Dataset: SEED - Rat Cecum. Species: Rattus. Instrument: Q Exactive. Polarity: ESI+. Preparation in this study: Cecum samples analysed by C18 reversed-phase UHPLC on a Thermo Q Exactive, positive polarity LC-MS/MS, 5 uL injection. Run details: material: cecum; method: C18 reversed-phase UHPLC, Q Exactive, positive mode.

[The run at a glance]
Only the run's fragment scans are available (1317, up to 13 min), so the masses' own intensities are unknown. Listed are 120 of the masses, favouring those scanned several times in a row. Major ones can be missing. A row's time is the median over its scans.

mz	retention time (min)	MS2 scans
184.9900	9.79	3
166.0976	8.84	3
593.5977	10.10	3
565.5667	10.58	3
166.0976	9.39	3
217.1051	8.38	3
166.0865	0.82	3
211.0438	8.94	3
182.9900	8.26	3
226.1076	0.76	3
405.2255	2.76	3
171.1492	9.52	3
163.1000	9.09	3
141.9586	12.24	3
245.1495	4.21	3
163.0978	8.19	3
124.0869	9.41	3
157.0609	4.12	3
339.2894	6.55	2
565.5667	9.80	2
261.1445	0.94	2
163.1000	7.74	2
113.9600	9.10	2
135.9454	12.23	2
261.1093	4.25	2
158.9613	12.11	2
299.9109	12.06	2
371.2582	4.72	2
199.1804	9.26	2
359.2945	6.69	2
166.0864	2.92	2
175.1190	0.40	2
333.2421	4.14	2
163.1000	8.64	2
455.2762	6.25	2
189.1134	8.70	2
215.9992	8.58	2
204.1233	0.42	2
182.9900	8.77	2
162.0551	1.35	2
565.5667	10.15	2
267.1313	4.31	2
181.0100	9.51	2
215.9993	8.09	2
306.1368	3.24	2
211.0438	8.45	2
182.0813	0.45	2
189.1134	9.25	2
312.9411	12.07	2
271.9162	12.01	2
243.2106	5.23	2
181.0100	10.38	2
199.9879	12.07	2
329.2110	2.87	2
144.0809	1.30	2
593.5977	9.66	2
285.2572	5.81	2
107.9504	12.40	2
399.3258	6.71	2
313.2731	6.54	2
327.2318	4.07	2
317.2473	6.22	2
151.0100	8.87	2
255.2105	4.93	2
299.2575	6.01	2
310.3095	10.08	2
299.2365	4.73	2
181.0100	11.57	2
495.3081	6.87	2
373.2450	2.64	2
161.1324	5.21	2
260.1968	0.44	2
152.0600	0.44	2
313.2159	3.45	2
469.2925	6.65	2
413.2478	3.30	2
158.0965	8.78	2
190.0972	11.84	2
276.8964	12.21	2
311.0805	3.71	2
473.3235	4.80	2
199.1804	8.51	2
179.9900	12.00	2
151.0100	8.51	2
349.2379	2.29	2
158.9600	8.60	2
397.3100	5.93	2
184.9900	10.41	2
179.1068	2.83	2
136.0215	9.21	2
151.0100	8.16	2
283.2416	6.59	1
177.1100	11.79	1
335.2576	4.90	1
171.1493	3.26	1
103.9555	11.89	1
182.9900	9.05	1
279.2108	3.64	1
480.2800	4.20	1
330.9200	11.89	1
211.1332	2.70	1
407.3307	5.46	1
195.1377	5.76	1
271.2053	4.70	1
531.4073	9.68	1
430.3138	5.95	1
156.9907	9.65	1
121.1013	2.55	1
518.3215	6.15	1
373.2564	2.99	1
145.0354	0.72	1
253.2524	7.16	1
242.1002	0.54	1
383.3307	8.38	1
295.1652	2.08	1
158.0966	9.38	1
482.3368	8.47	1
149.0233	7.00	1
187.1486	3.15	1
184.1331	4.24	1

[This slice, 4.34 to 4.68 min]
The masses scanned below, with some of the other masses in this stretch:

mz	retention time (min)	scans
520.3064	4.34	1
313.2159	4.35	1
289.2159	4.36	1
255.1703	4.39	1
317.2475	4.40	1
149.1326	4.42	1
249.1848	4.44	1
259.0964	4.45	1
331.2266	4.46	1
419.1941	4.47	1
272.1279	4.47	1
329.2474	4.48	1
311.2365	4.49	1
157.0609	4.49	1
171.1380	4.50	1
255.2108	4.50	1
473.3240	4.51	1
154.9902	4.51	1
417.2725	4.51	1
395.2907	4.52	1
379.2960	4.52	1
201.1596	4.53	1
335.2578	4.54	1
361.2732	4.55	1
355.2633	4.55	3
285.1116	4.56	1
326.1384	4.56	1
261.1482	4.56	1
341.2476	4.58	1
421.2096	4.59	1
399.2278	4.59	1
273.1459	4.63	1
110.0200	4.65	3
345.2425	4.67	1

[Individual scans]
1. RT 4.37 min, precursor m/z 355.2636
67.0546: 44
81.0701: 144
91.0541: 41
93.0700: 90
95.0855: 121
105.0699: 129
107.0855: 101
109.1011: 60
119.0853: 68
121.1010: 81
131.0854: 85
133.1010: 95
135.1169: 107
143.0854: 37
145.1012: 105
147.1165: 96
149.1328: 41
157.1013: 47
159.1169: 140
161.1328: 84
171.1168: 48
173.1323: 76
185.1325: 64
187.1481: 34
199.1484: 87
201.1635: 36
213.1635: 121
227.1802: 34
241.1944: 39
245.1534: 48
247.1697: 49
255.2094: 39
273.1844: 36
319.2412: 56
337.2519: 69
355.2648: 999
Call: Assigned product ions: 159.1169 C12H15+, 105.0699 C8H9+, 81.0701 C6H9+. The ion is C24H35O2+. Confidence 1.00. Likely class: Steroids and steroid derivatives.

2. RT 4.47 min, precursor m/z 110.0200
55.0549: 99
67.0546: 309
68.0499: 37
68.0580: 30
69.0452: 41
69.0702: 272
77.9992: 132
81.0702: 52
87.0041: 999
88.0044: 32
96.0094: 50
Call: Likely inorganic or metal-containing ion. This scan alone may not settle the call. Confidence 0.90.

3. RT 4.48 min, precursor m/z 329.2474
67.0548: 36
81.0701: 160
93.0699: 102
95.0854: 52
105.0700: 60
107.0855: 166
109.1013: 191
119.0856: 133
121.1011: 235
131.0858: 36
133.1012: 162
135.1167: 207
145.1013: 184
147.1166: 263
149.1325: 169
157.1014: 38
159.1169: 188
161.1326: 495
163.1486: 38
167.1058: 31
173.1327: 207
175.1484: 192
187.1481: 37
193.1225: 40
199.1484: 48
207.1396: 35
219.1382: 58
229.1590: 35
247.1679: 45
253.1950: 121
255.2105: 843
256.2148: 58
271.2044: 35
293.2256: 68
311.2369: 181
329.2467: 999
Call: Assigned product ions: 255.2105 C19H27+, 161.1326 C12H17+, 147.1166 C11H15+. The ion is C22H33O2+. Confidence 1.00. Likely class: Steroids and steroid derivatives.

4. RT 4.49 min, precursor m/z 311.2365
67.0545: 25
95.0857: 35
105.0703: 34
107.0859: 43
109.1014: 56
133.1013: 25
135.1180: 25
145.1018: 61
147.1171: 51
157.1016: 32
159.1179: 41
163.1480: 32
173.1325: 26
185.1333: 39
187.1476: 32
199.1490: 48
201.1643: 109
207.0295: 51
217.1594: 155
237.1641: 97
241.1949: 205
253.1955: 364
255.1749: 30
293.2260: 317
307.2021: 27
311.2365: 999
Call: Fragment formulas: 293.2260 C22H29+, 253.1955 C19H25+, 241.1949 C18H25+. The ion is C22H31O+. Confidence 0.99.

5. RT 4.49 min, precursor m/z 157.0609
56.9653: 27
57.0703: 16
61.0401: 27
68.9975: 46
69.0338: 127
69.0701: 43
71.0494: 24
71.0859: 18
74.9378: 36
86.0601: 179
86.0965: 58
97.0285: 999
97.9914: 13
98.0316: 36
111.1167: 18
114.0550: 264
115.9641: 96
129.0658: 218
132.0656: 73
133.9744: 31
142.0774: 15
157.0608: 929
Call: Assigned product ions: 129.0658 C5H9N2O2+, 114.0550 C5H8NO2+, 97.0285 C5H5O2+, 86.0601 C4H8NO+, 69.0338 C4H5O+, 68.9975 C3HO2+. The ion is C6H9N2O3+. Confidence 1.00. Likely class: Diazines. May be an in-source fragment.

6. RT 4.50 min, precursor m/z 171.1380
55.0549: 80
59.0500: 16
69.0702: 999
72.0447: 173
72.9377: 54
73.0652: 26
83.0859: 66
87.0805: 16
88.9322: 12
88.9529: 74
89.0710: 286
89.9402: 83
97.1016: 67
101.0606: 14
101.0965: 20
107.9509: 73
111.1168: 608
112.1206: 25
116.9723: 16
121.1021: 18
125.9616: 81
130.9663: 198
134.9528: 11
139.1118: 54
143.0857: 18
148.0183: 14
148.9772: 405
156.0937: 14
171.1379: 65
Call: Fragments: 111.1168 C8H15+, 97.1016 C7H13+, 69.0702 C5H9+, 55.0549 C4H7+. The ion is C10H19O2+. Confidence 0.96.

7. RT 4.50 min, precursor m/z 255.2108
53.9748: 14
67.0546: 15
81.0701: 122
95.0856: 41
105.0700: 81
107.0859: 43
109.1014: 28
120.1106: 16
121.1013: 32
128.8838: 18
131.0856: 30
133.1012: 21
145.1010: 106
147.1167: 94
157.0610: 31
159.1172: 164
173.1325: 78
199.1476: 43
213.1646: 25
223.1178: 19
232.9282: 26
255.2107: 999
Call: The ion is C19H27+. Confidence 1.00. Likely class: Steroids and steroid derivatives.
Candidates for C19H30O2 [M+H-2H2O]+, with the chance of each:
  0.10 CC12C=CCC1C1C(O)CC3CC(O)CCC3(C)C1CC2
  0.90 none of these

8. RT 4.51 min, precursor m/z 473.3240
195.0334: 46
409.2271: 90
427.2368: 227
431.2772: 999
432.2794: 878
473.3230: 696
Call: Neutral losses: C3H6 to 431.2772. [M+Na]+ of C27H46O5; a weak lead is CC(C)OC(=O)CCC(C)C1CCC2C3C(O)CC4CC(O)CCC4(C)C3CC(O)C12C or something close to it.

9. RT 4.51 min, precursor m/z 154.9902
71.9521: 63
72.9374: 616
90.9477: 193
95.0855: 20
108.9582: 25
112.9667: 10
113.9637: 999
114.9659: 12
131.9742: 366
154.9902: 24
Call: Likely inorganic or metal-containing ion. Confidence 0.80.

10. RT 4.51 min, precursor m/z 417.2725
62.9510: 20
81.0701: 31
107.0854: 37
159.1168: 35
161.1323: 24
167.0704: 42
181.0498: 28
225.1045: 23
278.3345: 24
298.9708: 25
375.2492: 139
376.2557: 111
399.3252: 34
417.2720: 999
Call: Likely formula C22H38N2O4 ([M+Na]+, ion C22H38N2NaO4+). This ion alone may not settle the call. Confidence 0.78.

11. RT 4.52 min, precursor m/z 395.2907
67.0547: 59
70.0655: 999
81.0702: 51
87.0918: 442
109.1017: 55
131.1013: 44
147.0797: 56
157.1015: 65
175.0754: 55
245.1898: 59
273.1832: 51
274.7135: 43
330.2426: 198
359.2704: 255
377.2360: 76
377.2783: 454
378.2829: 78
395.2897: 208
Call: Elutes with scan 10, and the two masses fit one molecule, C22H38N2O4, as [M+Na]+ there and [M+H]+ here. So this ion is probably C22H39N2O4+.

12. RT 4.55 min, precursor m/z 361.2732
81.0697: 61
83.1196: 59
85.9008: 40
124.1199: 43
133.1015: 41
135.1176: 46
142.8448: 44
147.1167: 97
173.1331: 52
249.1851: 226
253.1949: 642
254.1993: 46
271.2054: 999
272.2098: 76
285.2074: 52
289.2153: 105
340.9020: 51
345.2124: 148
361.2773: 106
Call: Peaks explained: 289.2153 C19H29O2+, 271.2054 C19H27O+, 249.1851 C16H25O2+. Likely formula C23H36O3 ([M+H]+, ion C23H37O3+). Confidence 0.81.
Candidates for C23H36O3 [M+H]+, with the chance of each:
  0.20 CCOC(C)OC1CCC2(C)C(=CCC3C4CCC(=O)C4(C)CCC32)C1
  0.09 CC(O)C(C)OC1CCCC2(C)C3CCC4(C)C(=O)CCC4C3=CCC12
  0.08 COC1OC2CC3C4CC=C5CC(O)CCC5(C)C4CCC3(C)C2C1C
  0.06 CCOCCOC1CCC2(C)C(=CCC3C4CCC(=O)C4(C)CCC32)C1
  0.57 none of these

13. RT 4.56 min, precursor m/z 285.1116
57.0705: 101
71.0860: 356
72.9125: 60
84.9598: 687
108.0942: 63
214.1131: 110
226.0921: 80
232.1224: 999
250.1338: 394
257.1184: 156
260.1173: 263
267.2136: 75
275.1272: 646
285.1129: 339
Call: Likely calcium adduct ion: CaC11H21N2O4+. Confidence 0.53.

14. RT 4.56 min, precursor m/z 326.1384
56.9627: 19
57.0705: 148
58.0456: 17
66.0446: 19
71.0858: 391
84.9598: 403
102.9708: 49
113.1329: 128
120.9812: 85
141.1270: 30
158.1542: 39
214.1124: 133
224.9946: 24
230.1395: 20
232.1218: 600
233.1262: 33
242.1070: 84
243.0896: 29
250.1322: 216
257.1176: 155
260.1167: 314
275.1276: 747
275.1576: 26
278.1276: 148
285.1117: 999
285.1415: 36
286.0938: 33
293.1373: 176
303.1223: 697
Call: Small ions: 113.1329 C8H17+, 71.0858 C5H11+, 57.0705 C4H9+.

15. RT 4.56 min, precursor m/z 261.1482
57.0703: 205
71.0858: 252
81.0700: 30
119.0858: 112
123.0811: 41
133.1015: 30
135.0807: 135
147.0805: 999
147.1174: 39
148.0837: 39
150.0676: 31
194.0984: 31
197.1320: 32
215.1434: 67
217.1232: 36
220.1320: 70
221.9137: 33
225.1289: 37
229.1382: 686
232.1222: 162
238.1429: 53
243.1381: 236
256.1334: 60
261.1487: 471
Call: Fragments: 243.1381 C16H19O2+, 147.0805 C10H11O+, 71.0858 C5H11+. The ion is C16H21O3+. Confidence 0.99.

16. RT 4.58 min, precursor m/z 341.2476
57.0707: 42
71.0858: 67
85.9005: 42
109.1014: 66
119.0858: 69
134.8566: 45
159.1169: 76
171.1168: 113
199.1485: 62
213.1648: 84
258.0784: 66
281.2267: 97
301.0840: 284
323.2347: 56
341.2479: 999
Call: Neutral losses: C2H4O2 to 281.2267. Likely formula C23H36O4 ([M+H-2H2O]+, ion C23H33O2+). This scan alone may not settle the call. Confidence 0.85.
Candidates for C23H36O4 [M+H-2H2O]+, with the chance of each:
  0.12 CC(CC(=O)O)C1C=CC2C3C(O)CC4CC(O)CCC4(C)C3CCC12C (in silico)
  0.10 CC(CC(=O)O)C1CCC2C3C=CC4CC(O)CCC4(C)C3CC(O)C12C
  0.78 none of these

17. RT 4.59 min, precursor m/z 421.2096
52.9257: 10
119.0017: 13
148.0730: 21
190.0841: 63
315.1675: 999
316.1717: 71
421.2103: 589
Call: Likely formula C23H30N2O4 ([M+Na]+, ion C23H30N2NaO4+). Confidence 0.76.

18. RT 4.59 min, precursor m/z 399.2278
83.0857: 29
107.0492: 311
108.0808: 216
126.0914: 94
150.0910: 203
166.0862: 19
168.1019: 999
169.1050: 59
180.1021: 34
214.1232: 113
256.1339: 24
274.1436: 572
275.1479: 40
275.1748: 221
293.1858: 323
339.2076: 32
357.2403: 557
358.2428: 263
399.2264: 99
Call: Elutes with scan 12, and the two masses fit one molecule, C23H36O3, as [M+H]+ there and [M+K]+ here. From this scan alone: Likely formula C23H30N2O4 ([M+H]+, ion C23H31N2O4+). This scan alone may not settle the call. Confidence 0.79.

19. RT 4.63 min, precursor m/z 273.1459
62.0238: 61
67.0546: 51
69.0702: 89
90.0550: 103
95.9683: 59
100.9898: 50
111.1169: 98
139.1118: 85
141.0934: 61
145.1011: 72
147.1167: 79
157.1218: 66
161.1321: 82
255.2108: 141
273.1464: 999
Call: The ion is C15H22NaO3+. This scan alone may not settle the call. Confidence 0.91.

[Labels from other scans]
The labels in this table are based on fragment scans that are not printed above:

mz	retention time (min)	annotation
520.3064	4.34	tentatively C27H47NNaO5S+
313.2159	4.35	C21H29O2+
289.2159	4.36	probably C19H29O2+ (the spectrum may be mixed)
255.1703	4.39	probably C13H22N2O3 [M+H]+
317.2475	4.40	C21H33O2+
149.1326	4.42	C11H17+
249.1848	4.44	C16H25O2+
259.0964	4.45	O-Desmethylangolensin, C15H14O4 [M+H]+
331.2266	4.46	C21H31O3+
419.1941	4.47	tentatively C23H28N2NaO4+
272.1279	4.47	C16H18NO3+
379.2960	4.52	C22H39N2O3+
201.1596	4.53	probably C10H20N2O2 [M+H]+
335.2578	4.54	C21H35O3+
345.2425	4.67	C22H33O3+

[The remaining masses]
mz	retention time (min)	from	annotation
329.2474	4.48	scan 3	C22H33O2+
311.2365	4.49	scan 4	C22H31O+
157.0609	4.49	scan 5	C6H9N2O3+
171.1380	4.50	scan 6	C10H19O2+
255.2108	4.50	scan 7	C19H27+
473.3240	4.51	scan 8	tentatively CC(C)OC(=O)CCC(C)C1CCC2C3C(O)CC4CC(O)CCC4(C)C3CC(O)C12C or an isomer, C27H46O5 [M+Na]+
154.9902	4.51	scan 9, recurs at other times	probably an inorganic or metal-containing ion (perhaps background, or a peak's tail)
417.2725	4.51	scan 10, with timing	probably [M+Na]+ of the molecule that gives 395.2907 (C22H38N2O4)
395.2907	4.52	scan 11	probably C22H38N2O4 [M+H]+
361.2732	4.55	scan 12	probably C23H36O3 [M+H]+
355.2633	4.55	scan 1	C24H35O2+
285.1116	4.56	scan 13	probably a calcium adduct ion
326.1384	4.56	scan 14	unknown
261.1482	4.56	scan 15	C16H21O3+
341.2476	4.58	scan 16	probably C23H36O4 [M+H-2H2O]+
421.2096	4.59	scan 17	probably C23H30N2O4 [M+Na]+
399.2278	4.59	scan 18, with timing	probably C23H30N2O4 [M+H]+, though it may just be [M+K]+ of the molecule that gives 361.2732 (C23H36O3)
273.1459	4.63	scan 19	probably C15H22NaO3+
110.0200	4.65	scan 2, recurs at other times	probably an inorganic or metal-containing ion (perhaps background, or a peak's tail)

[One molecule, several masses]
- At 4.52 min, 2 masses probably come from one molecule, C22H38N2O4: 395.2907 [M+H]+ and 417.2725 [M+Na]+.